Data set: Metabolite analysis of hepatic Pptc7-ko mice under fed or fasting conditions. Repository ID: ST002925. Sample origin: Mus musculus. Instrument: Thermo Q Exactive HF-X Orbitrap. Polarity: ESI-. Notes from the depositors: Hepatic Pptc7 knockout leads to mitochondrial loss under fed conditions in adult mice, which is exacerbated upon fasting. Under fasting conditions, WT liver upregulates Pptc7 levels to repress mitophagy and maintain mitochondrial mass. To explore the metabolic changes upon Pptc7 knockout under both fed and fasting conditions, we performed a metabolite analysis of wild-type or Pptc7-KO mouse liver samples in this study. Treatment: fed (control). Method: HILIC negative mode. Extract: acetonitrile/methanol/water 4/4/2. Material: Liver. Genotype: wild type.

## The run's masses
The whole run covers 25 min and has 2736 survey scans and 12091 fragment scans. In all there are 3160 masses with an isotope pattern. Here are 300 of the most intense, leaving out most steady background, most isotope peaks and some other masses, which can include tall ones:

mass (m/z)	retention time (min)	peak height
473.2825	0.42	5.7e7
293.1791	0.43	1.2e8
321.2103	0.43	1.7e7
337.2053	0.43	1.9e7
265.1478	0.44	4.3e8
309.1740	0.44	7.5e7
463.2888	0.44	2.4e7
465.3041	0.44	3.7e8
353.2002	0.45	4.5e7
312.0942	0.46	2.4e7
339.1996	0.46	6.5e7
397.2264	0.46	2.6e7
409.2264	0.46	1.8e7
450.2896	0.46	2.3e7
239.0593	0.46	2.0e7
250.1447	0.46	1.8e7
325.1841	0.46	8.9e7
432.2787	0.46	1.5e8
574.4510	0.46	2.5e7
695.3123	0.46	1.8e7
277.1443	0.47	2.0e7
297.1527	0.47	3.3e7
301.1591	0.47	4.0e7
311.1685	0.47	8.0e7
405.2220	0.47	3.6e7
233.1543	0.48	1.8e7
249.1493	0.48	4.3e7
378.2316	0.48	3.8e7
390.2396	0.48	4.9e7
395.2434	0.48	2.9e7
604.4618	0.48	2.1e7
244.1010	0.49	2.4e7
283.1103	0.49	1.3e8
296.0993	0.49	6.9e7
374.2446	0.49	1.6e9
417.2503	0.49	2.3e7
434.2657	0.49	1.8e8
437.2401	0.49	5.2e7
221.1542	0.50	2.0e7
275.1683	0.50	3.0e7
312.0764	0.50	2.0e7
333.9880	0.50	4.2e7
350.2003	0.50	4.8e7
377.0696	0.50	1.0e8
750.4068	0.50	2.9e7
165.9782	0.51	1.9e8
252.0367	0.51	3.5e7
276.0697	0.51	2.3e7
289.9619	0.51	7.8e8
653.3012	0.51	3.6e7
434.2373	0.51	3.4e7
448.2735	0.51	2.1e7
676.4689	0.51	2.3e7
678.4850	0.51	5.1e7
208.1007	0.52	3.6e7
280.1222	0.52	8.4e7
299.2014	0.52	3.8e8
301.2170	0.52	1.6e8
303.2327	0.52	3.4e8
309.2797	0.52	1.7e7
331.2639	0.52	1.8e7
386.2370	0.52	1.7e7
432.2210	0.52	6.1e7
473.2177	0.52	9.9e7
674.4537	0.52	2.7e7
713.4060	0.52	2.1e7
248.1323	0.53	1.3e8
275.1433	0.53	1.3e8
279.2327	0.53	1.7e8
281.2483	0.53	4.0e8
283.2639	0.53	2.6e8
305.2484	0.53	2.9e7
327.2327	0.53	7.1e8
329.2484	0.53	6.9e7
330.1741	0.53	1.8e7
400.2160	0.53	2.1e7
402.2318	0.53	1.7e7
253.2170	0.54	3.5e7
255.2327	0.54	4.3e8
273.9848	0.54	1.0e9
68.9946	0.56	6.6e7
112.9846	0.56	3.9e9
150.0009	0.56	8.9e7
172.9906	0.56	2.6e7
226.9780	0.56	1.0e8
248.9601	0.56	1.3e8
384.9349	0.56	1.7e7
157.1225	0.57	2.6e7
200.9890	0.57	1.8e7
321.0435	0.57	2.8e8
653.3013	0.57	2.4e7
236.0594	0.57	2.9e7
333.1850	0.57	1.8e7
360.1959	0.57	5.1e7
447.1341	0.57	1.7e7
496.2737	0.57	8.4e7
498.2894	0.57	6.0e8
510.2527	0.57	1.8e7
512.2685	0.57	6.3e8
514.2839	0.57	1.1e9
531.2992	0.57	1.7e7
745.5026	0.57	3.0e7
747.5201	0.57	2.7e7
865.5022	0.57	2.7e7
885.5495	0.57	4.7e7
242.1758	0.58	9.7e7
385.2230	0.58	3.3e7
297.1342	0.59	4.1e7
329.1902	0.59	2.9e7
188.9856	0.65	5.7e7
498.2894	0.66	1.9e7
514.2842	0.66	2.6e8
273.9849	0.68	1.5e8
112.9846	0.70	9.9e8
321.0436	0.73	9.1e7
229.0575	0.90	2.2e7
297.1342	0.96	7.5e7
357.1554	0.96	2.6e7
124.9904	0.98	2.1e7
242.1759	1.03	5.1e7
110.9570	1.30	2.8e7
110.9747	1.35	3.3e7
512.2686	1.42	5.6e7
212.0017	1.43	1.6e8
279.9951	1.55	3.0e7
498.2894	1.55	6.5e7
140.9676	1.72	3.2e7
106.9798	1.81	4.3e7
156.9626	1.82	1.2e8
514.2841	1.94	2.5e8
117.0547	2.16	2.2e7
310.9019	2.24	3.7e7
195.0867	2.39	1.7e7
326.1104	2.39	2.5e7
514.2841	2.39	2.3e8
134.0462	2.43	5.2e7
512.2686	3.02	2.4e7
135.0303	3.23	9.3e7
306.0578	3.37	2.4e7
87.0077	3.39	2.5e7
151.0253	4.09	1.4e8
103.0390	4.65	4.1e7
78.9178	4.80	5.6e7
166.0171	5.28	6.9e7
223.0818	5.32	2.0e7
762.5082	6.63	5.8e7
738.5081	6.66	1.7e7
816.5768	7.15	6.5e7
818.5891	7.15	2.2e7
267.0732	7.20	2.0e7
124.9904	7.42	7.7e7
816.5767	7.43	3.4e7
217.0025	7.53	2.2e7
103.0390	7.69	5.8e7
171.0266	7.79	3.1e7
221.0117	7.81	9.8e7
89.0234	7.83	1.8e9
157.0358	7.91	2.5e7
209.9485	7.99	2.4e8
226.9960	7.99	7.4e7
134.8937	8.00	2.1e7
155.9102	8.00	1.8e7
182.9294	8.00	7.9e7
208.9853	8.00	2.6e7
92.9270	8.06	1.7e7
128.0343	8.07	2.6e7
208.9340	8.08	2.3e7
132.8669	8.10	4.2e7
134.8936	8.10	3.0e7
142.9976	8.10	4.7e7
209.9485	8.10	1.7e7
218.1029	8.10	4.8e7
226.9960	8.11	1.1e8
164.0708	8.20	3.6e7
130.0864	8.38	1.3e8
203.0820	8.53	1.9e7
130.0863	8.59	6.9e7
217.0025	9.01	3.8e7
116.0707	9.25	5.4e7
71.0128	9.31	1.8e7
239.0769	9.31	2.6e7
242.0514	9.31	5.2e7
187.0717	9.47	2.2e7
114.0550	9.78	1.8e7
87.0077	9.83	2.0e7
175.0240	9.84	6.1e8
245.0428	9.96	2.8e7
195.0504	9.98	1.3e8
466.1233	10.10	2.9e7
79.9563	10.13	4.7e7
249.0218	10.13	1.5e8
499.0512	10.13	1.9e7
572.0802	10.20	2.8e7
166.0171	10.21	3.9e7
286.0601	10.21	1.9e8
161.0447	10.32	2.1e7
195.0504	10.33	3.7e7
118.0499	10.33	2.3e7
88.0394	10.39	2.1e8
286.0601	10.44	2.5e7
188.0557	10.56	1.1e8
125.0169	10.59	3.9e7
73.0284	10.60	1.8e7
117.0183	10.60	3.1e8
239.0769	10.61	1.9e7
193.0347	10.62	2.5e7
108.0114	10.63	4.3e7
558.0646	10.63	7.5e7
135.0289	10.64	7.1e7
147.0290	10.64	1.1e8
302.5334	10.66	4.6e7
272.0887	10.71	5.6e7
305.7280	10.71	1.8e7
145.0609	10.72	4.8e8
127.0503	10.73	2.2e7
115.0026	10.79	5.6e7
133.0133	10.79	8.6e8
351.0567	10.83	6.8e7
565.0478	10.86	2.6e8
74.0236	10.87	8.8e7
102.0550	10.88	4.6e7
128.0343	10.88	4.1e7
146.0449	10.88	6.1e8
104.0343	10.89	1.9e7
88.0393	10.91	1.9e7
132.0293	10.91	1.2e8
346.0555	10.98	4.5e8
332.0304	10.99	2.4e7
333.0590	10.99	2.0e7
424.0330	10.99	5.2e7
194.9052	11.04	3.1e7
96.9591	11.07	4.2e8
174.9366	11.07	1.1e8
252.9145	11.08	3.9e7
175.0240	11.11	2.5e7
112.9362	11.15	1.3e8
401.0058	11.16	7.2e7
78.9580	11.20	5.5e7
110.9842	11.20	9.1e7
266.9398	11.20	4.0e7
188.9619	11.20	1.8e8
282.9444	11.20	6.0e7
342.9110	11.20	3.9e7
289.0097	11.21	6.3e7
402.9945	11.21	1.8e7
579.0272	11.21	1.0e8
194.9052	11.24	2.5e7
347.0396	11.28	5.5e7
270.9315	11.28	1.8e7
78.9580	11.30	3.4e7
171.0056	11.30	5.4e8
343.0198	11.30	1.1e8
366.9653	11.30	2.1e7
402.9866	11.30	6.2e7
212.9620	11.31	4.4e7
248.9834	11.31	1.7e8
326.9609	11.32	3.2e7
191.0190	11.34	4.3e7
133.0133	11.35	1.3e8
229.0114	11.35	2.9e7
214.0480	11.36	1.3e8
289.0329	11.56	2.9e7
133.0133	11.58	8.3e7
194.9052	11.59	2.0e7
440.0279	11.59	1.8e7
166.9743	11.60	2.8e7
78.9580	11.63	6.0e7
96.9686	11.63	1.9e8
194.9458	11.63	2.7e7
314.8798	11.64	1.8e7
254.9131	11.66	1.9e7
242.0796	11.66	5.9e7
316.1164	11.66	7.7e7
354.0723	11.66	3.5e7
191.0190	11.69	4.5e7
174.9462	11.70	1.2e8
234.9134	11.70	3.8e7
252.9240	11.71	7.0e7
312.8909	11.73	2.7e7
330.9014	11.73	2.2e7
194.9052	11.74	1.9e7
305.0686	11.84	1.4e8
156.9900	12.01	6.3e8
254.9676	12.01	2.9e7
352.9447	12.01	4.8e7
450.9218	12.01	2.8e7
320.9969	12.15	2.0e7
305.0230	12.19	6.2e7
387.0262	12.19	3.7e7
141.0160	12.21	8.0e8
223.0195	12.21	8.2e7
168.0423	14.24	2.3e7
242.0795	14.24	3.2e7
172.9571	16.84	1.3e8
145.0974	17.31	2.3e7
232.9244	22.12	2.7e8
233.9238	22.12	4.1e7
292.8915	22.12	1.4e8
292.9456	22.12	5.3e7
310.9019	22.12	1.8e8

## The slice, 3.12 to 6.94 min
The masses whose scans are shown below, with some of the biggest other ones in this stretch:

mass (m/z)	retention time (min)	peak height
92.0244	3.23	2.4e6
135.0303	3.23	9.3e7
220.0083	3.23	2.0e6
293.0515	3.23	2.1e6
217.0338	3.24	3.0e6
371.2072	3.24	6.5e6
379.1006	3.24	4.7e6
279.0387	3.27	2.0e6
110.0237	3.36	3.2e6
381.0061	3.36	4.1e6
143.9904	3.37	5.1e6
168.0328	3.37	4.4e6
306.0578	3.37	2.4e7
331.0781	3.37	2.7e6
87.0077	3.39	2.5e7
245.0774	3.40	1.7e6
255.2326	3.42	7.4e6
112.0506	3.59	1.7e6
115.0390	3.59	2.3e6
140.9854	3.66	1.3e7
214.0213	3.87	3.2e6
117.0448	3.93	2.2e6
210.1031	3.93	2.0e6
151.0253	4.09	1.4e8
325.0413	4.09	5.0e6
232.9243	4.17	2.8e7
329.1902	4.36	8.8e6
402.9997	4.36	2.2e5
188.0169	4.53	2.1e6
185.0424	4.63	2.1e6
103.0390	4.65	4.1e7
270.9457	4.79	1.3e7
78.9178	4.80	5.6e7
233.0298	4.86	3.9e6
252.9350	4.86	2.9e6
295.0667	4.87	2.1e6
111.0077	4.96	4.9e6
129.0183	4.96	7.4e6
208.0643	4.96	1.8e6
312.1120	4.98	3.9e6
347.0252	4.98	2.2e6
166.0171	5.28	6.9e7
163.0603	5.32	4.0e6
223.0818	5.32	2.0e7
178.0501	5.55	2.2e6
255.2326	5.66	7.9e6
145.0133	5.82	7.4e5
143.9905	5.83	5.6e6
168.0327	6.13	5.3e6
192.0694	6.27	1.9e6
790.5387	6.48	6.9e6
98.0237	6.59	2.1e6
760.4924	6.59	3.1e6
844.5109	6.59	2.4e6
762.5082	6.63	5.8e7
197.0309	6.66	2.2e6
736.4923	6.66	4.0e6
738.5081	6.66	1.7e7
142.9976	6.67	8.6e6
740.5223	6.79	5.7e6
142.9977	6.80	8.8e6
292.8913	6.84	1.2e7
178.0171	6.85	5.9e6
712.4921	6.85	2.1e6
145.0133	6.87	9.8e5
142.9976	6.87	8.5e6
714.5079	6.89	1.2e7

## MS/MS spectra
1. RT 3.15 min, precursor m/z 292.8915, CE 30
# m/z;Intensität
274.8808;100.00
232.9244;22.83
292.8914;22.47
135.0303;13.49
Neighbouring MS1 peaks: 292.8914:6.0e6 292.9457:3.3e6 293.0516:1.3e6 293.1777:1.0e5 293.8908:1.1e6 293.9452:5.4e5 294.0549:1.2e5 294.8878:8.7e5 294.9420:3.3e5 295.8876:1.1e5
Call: Best ion formula, uncertain: C5H3Cl2O8S-. Estimated probability 0.69.
Fragment ions:
292.8914: precursor
274.8808: C5HCl2O7S- (H2O lost)
232.9244: C4H3Cl2O7- (COS lost)

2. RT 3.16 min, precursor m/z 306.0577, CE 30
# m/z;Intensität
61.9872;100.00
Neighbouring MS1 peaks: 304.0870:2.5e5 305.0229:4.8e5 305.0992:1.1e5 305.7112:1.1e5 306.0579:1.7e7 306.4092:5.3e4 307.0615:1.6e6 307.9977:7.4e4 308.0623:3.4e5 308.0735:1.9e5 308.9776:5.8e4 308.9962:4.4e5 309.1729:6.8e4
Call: Likely inorganic or metal-containing ion. Estimated probability 0.65.

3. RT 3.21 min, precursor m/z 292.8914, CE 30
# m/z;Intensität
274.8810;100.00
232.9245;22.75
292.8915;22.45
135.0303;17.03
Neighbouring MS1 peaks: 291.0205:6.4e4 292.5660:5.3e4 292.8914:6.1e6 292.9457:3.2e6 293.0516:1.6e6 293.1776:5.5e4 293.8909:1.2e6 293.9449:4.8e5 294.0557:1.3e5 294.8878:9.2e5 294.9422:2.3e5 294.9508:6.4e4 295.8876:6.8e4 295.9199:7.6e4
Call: Best ion formula, uncertain: C5H3Cl2O8S-. Estimated probability 0.69.
Fragment ions:
292.8915: precursor
274.8810: C5HCl2O7S- (H2O lost)
232.9245: C4H3Cl2O7- (COS lost)

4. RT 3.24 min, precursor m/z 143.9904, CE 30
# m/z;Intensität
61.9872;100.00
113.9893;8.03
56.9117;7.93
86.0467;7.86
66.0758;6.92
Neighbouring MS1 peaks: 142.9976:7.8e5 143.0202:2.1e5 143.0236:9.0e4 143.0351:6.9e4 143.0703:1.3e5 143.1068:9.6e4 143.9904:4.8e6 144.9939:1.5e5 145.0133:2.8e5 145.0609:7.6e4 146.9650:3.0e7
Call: Likely inorganic or metal-containing ion. Estimated probability 0.65.

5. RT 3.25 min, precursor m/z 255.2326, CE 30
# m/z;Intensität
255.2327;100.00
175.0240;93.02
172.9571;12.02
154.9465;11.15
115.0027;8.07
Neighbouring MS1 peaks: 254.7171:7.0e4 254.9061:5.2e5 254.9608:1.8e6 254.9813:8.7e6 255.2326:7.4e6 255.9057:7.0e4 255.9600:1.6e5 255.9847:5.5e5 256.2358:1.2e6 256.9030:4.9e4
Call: Best ion formula, uncertain: C16H31O2-. This scan alone may not settle the call. The spectrum may be mixed.

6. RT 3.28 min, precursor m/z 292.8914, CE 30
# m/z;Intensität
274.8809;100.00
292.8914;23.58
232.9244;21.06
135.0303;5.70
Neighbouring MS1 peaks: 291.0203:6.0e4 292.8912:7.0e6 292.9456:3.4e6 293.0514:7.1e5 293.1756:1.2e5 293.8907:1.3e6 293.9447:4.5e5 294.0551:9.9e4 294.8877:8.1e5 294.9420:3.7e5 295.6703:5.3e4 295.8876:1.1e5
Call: Best ion formula, uncertain: C5H3Cl2O8S-. Estimated probability 0.69.
Fragment ions:
292.8914: precursor
274.8809: C5HCl2O7S- (H2O lost)
232.9244: C4H3Cl2O7- (COS lost)

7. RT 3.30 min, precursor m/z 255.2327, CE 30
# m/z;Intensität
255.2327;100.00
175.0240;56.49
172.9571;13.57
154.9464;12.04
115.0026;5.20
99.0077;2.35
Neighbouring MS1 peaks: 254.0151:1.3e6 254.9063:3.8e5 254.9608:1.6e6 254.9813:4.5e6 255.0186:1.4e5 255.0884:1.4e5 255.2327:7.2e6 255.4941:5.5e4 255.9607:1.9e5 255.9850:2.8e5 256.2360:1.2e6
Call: Best ion formula, uncertain: C16H31O2-. This scan alone may not settle the call.

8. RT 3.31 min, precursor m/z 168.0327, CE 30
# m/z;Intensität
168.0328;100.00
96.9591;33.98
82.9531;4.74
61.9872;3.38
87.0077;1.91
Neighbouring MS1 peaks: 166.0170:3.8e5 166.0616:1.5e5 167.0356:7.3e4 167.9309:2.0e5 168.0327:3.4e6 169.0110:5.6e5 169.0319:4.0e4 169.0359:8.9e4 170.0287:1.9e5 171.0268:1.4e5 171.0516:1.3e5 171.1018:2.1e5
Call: Likely inorganic or metal-containing ion. Estimated probability 0.80.

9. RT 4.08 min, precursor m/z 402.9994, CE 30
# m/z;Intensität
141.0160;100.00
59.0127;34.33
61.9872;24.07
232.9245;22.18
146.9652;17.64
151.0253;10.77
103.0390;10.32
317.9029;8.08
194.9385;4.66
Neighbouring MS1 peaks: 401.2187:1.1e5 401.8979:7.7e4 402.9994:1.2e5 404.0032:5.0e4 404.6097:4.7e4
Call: Probably not a sample metabolite as such: salt cluster ion, C8H15O12PNa3-. Estimated probability 0.92.

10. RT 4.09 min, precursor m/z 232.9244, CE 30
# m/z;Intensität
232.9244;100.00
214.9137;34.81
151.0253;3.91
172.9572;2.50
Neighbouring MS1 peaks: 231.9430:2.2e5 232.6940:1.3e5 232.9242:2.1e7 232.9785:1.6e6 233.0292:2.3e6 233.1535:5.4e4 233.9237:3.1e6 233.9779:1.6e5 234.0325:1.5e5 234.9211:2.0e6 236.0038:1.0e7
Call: Likely inorganic or metal-containing ion. Estimated probability 0.80.

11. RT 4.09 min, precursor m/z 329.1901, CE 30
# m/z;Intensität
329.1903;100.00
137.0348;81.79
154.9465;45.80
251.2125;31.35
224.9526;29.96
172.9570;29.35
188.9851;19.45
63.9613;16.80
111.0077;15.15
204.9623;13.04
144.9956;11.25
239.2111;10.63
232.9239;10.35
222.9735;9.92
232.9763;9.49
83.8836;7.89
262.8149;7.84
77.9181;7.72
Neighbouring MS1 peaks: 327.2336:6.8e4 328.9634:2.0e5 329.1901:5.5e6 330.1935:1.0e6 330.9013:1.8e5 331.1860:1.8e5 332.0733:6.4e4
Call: No confident formula. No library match.

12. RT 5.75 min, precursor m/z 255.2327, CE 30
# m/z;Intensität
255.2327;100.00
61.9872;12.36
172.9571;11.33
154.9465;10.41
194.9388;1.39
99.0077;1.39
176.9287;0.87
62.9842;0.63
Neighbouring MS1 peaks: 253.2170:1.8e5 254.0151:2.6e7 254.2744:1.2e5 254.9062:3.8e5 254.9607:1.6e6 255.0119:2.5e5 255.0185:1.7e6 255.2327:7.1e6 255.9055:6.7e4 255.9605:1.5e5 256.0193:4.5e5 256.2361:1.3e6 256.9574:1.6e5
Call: The ion is C16H31O2-. This scan alone may not settle the call.

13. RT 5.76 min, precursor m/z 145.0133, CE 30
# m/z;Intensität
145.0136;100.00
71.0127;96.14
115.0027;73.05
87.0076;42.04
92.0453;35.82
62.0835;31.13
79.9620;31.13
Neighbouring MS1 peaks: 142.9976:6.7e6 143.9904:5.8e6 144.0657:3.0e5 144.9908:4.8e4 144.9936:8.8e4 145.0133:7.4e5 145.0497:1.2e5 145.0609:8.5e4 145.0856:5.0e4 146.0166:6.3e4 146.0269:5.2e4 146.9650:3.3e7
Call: Best ion formula, uncertain: C5H5O5-. Estimated probability 0.83.
Fragment ions:
145.0136: precursor
115.0027: C4H3O4- (CH2O lost)
87.0076: C3H3O3- (C2H2O2 lost)
71.0127: C3H3O2- (C2H2O3 lost)

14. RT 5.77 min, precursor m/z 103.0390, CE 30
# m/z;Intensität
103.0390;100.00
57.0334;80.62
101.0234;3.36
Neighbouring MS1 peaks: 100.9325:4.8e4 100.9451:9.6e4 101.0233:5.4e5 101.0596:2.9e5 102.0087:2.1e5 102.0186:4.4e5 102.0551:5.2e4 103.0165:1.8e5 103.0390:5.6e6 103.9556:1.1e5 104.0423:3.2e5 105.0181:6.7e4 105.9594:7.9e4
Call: Precursor loses CH2O2 to 57.0334. No confident formula. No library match.

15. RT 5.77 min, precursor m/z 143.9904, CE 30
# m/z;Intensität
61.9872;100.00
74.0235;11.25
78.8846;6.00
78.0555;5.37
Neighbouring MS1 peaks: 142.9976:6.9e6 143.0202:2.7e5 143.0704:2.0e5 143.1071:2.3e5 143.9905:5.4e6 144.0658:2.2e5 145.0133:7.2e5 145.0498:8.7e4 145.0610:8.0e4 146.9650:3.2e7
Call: Likely inorganic or metal-containing ion. Estimated probability 0.65.

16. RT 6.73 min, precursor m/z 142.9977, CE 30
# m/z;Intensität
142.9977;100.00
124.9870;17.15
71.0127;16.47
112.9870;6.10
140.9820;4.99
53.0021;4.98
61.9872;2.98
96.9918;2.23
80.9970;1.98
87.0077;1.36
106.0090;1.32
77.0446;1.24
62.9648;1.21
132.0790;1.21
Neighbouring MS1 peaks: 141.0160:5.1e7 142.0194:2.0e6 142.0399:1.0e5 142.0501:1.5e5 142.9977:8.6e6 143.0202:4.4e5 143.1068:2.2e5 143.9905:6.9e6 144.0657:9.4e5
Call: The ion is C5H3O5-. Estimated probability 1.00.
Fragment ions:
142.9977: precursor
112.9870: C4HO4- (CH2O lost)
96.9918: C4HO3- (CH2O2 lost)
87.0077: C3H3O3- (C2O2 lost)
80.9970: C4HO2- (CH2O3 lost)
71.0127: C3H3O2- (C2O3 lost)
53.0021: C3HO- (C2H2O4 lost)

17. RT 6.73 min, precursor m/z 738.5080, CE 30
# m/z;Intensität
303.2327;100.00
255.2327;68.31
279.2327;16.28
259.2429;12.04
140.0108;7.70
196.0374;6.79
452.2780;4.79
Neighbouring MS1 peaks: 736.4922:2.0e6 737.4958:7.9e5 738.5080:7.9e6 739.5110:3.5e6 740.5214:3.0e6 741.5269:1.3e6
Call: The fragments point to phosphatidylethanolamine: PE 16:0_20:4, C41H74NO8P, [M-H]-.
Fragment ions:
196.0374: C5H11NO5P-
140.0108: C2H7NO4P-

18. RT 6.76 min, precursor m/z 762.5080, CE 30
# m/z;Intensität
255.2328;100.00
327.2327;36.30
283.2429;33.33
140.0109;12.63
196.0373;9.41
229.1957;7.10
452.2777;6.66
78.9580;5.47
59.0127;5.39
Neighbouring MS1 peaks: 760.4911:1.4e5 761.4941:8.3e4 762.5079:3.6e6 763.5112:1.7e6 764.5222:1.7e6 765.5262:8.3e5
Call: Level 3: PE 16:0_22:6 | C43H74NO8P | [M-H]-.
Fragment ions:
452.2777: C28H38NO4-
196.0373: C5H11NO5P-
140.0109: C2H7NO4P-
78.9580: O3P-
59.0127: C2H3O2-

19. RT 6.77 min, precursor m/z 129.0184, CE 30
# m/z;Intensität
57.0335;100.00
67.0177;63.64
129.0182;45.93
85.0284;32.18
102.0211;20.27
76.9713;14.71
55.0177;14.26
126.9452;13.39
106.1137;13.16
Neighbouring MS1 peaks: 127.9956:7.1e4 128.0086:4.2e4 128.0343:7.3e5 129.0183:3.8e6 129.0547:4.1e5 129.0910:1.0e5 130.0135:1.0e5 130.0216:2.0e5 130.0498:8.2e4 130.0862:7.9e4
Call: The ion is C5H5O4-. Estimated probability 1.00.
Fragment ions:
129.0182: precursor
85.0284: C4H5O2- (CO2 lost)
67.0177: C4H3O- (CH2O3 lost)
57.0335: C3H5O- (C2O3 lost)
55.0177: C3H3O- (C2H2O3 lost)

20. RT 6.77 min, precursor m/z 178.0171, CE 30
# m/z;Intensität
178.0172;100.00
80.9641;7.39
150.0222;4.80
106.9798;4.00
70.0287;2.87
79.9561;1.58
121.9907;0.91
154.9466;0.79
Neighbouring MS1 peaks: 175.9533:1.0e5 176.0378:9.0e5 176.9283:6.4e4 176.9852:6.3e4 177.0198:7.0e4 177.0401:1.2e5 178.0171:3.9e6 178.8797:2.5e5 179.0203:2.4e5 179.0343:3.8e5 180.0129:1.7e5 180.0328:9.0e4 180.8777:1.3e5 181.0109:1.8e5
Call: Ion C5H8NO4S-, likely [M-H]- of C5H9NO4S; structure open. Estimated probability 0.98. Likely class: Organic sulfonic acids and derivatives.
Fragment ions:
178.0172: precursor
150.0222: C4H8NO3S- (CO lost)
121.9907: C2H4NO3S- (C3H4O lost)
106.9798: C2H3O3S- (C3H5NO lost)
80.9641: HO3S- (C5H7NO lost)
70.0287: C3H4NO-
Structure candidates for C5H9NO4S [M-H]-, most likely first:
16% O=CC=CNCCS(=O)(=O)O (in silico)
6% 2-(prop-2-enoylamino)ethanesulfonic acid, C=CC(=O)NCCS(=O)(=O)O
4% C=CN(C=O)CCS(=O)(=O)O (in silico)
74% something else

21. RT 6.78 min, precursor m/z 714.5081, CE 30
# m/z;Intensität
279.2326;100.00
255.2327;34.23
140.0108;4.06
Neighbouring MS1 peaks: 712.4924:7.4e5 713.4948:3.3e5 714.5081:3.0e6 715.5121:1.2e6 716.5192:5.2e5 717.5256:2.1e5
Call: The fragments point to phosphatidylethanolamine: PE 16:0_18:2, C39H74NO8P, [M-H]-.
Fragment ions:
140.0108: C2H7NO4P-

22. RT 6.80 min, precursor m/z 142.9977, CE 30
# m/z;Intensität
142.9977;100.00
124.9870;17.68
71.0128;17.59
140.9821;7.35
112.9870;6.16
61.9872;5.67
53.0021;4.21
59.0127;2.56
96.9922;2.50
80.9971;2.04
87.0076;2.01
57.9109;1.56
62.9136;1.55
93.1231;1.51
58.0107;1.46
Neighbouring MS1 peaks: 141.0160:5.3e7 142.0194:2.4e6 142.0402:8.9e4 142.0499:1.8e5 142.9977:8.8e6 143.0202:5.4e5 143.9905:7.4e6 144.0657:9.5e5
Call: The ion is C5H3O5-. Estimated probability 1.00.
Fragment ions:
142.9977: precursor
112.9870: C4HO4- (CH2O lost)
96.9922: C4HO3- (CH2O2 lost)
87.0076: C3H3O3- (C2O2 lost)
80.9971: C4HO2- (CH2O3 lost)
71.0128: C3H3O2- (C2O3 lost)
59.0127: C2H3O2- (C3O3 lost)
53.0021: C3HO- (C2H2O4 lost)

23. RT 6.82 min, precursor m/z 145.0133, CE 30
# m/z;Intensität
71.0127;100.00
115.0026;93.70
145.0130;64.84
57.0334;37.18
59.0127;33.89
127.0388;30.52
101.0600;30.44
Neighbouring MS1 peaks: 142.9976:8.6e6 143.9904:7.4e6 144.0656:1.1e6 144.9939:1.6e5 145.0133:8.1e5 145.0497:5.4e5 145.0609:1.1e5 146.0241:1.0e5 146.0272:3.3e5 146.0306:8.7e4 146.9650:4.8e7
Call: The ion is C5H5O5-. Estimated probability 0.91.
Fragment ions:
145.0130: precursor
115.0026: C4H3O4- (CH2O lost)
71.0127: C3H3O2- (C2H2O3 lost)
59.0127: C2H3O2- (C3H2O3 lost)
57.0334: C3H5O- (C2O4 lost)

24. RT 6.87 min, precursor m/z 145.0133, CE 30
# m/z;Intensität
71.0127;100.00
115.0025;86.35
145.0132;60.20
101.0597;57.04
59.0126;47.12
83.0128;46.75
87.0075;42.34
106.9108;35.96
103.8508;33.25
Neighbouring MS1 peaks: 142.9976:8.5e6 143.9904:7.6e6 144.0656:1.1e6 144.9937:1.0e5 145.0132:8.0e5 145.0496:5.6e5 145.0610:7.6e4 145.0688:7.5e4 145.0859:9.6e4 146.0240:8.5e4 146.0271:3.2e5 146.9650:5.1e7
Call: The ion is C5H5O5-. Estimated probability 1.00.
Fragment ions:
145.0132: precursor
115.0025: C4H3O4- (CH2O lost)
87.0075: C3H3O3- (C2H2O2 lost)
83.0128: C4H3O2- (CH2O3 lost)
71.0127: C3H3O2- (C2H2O3 lost)
59.0126: C2H3O2- (C3H2O3 lost)

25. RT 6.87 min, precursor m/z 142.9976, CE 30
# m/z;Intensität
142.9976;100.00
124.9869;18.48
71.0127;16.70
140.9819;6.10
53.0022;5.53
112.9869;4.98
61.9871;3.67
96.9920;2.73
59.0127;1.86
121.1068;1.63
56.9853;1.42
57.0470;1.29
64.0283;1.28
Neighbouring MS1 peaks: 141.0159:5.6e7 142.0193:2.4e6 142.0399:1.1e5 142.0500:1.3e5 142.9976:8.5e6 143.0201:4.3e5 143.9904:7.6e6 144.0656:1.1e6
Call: The ion is C5H3O5-. Estimated probability 1.00.
Fragment ions:
142.9976: precursor
112.9869: C4HO4- (CH2O lost)
96.9920: C4HO3- (CH2O2 lost)
71.0127: C3H3O2- (C2O3 lost)
59.0127: C2H3O2- (C3O3 lost)
53.0022: C3HO- (C2H2O4 lost)

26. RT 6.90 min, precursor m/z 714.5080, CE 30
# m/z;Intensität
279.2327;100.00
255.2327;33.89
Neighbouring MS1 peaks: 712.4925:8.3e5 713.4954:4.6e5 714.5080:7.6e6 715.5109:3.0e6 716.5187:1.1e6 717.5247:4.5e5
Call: Lipid: PE 16:0_18:2 (C39H74NO8P, [M-H]-).

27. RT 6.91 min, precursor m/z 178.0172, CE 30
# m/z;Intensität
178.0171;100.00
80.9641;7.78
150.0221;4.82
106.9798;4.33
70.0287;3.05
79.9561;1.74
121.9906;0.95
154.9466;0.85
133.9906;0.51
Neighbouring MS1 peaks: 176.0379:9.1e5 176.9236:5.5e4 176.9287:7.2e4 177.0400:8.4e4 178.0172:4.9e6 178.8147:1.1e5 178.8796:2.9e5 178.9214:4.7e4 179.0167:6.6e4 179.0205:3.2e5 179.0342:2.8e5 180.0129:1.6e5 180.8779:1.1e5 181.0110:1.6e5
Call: Ion C5H8NO4S-, likely [M-H]- of C5H9NO4S; structure open. Estimated probability 0.98. Likely class: Organic sulfonic acids and derivatives.
Fragment ions:
178.0171: precursor
150.0221: C4H8NO3S- (CO lost)
133.9906: C3H4NO3S- (C2H4O lost)
121.9906: C2H4NO3S- (C3H4O lost)
106.9798: C2H3O3S- (C3H5NO lost)
80.9641: HO3S- (C5H7NO lost)
70.0287: C3H4NO-
Structure candidates for C5H9NO4S [M-H]-, most likely first:
16% O=CC=CNCCS(=O)(=O)O (in silico)
6% 2-(prop-2-enoylamino)ethanesulfonic acid, C=CC(=O)NCCS(=O)(=O)O
4% C=CN(C=O)CCS(=O)(=O)O (in silico)
74% something else

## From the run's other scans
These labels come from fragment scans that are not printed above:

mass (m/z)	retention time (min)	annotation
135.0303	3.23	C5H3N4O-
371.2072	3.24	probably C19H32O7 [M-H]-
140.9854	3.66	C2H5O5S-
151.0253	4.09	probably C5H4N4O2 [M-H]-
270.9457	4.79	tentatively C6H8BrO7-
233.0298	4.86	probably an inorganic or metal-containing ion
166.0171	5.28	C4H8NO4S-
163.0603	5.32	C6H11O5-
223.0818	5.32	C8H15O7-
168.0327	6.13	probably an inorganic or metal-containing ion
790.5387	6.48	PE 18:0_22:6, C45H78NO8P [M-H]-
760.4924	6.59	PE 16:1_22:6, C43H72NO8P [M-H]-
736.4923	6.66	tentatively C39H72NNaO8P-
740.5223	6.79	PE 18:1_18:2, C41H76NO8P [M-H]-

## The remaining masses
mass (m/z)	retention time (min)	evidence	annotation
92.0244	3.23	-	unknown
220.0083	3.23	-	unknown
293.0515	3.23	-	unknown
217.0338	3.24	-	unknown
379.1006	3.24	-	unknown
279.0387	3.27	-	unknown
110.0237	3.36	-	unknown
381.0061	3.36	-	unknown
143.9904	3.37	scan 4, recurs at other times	probably an inorganic or metal-containing ion (perhaps background, or a peak's tail)
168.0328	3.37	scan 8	probably an inorganic or metal-containing ion
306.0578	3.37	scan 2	probably an inorganic or metal-containing ion
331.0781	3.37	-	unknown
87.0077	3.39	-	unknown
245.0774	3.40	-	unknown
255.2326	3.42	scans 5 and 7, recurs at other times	tentatively C16H31O2- (the spectrum may be mixed) (perhaps background, or a peak's tail)
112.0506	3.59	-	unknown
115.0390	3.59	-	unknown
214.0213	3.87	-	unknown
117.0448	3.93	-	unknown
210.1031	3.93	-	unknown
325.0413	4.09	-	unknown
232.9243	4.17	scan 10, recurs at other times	probably an inorganic or metal-containing ion (perhaps background, or a peak's tail)
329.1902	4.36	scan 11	unknown
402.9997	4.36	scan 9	probably a salt cluster ion
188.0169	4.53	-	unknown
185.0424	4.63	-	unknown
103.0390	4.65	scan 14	unknown
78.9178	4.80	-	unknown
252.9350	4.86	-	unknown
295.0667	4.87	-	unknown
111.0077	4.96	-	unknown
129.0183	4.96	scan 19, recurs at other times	C5H5O4- (perhaps background, or a peak's tail)
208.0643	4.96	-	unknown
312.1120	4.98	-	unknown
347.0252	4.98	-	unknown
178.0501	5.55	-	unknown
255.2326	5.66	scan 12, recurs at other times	probably C16H31O2- (perhaps background, or a peak's tail)
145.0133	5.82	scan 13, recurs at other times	tentatively C5H5O5- (perhaps background, or a peak's tail)
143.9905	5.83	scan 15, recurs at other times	probably an inorganic or metal-containing ion (perhaps background, or a peak's tail)
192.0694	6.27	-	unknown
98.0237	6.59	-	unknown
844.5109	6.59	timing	probably [M-H+CH3COONa]- of the molecule that gives 762.5082 (PE 16:0_22:6)
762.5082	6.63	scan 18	PE 16:0_22:6, C43H74NO8P [M-H]-
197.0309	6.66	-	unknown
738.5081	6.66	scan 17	PE 16:0_20:4, C41H74NO8P [M-H]-
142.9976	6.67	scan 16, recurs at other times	C5H3O5- (perhaps background, or a peak's tail)
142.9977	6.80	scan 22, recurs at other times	C5H3O5- (perhaps background, or a peak's tail)
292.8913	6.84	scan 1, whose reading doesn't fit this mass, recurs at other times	unknown (perhaps background, or a peak's tail)
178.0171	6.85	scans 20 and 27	probably C5H9NO4S [M-H]-
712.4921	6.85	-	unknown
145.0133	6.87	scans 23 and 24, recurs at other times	C5H5O5- (perhaps background, or a peak's tail)
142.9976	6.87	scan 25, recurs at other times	C5H3O5- (perhaps background, or a peak's tail)
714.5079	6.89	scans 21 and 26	PE 16:0_18:2, C39H74NO8P [M-H]-

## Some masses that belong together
- At 6.63 min, 2 masses probably come from one molecule, PE 16:0_22:6 (C43H74NO8P): 762.5082 [M-H]- and 844.5109 [M-H+CH3COONa]-.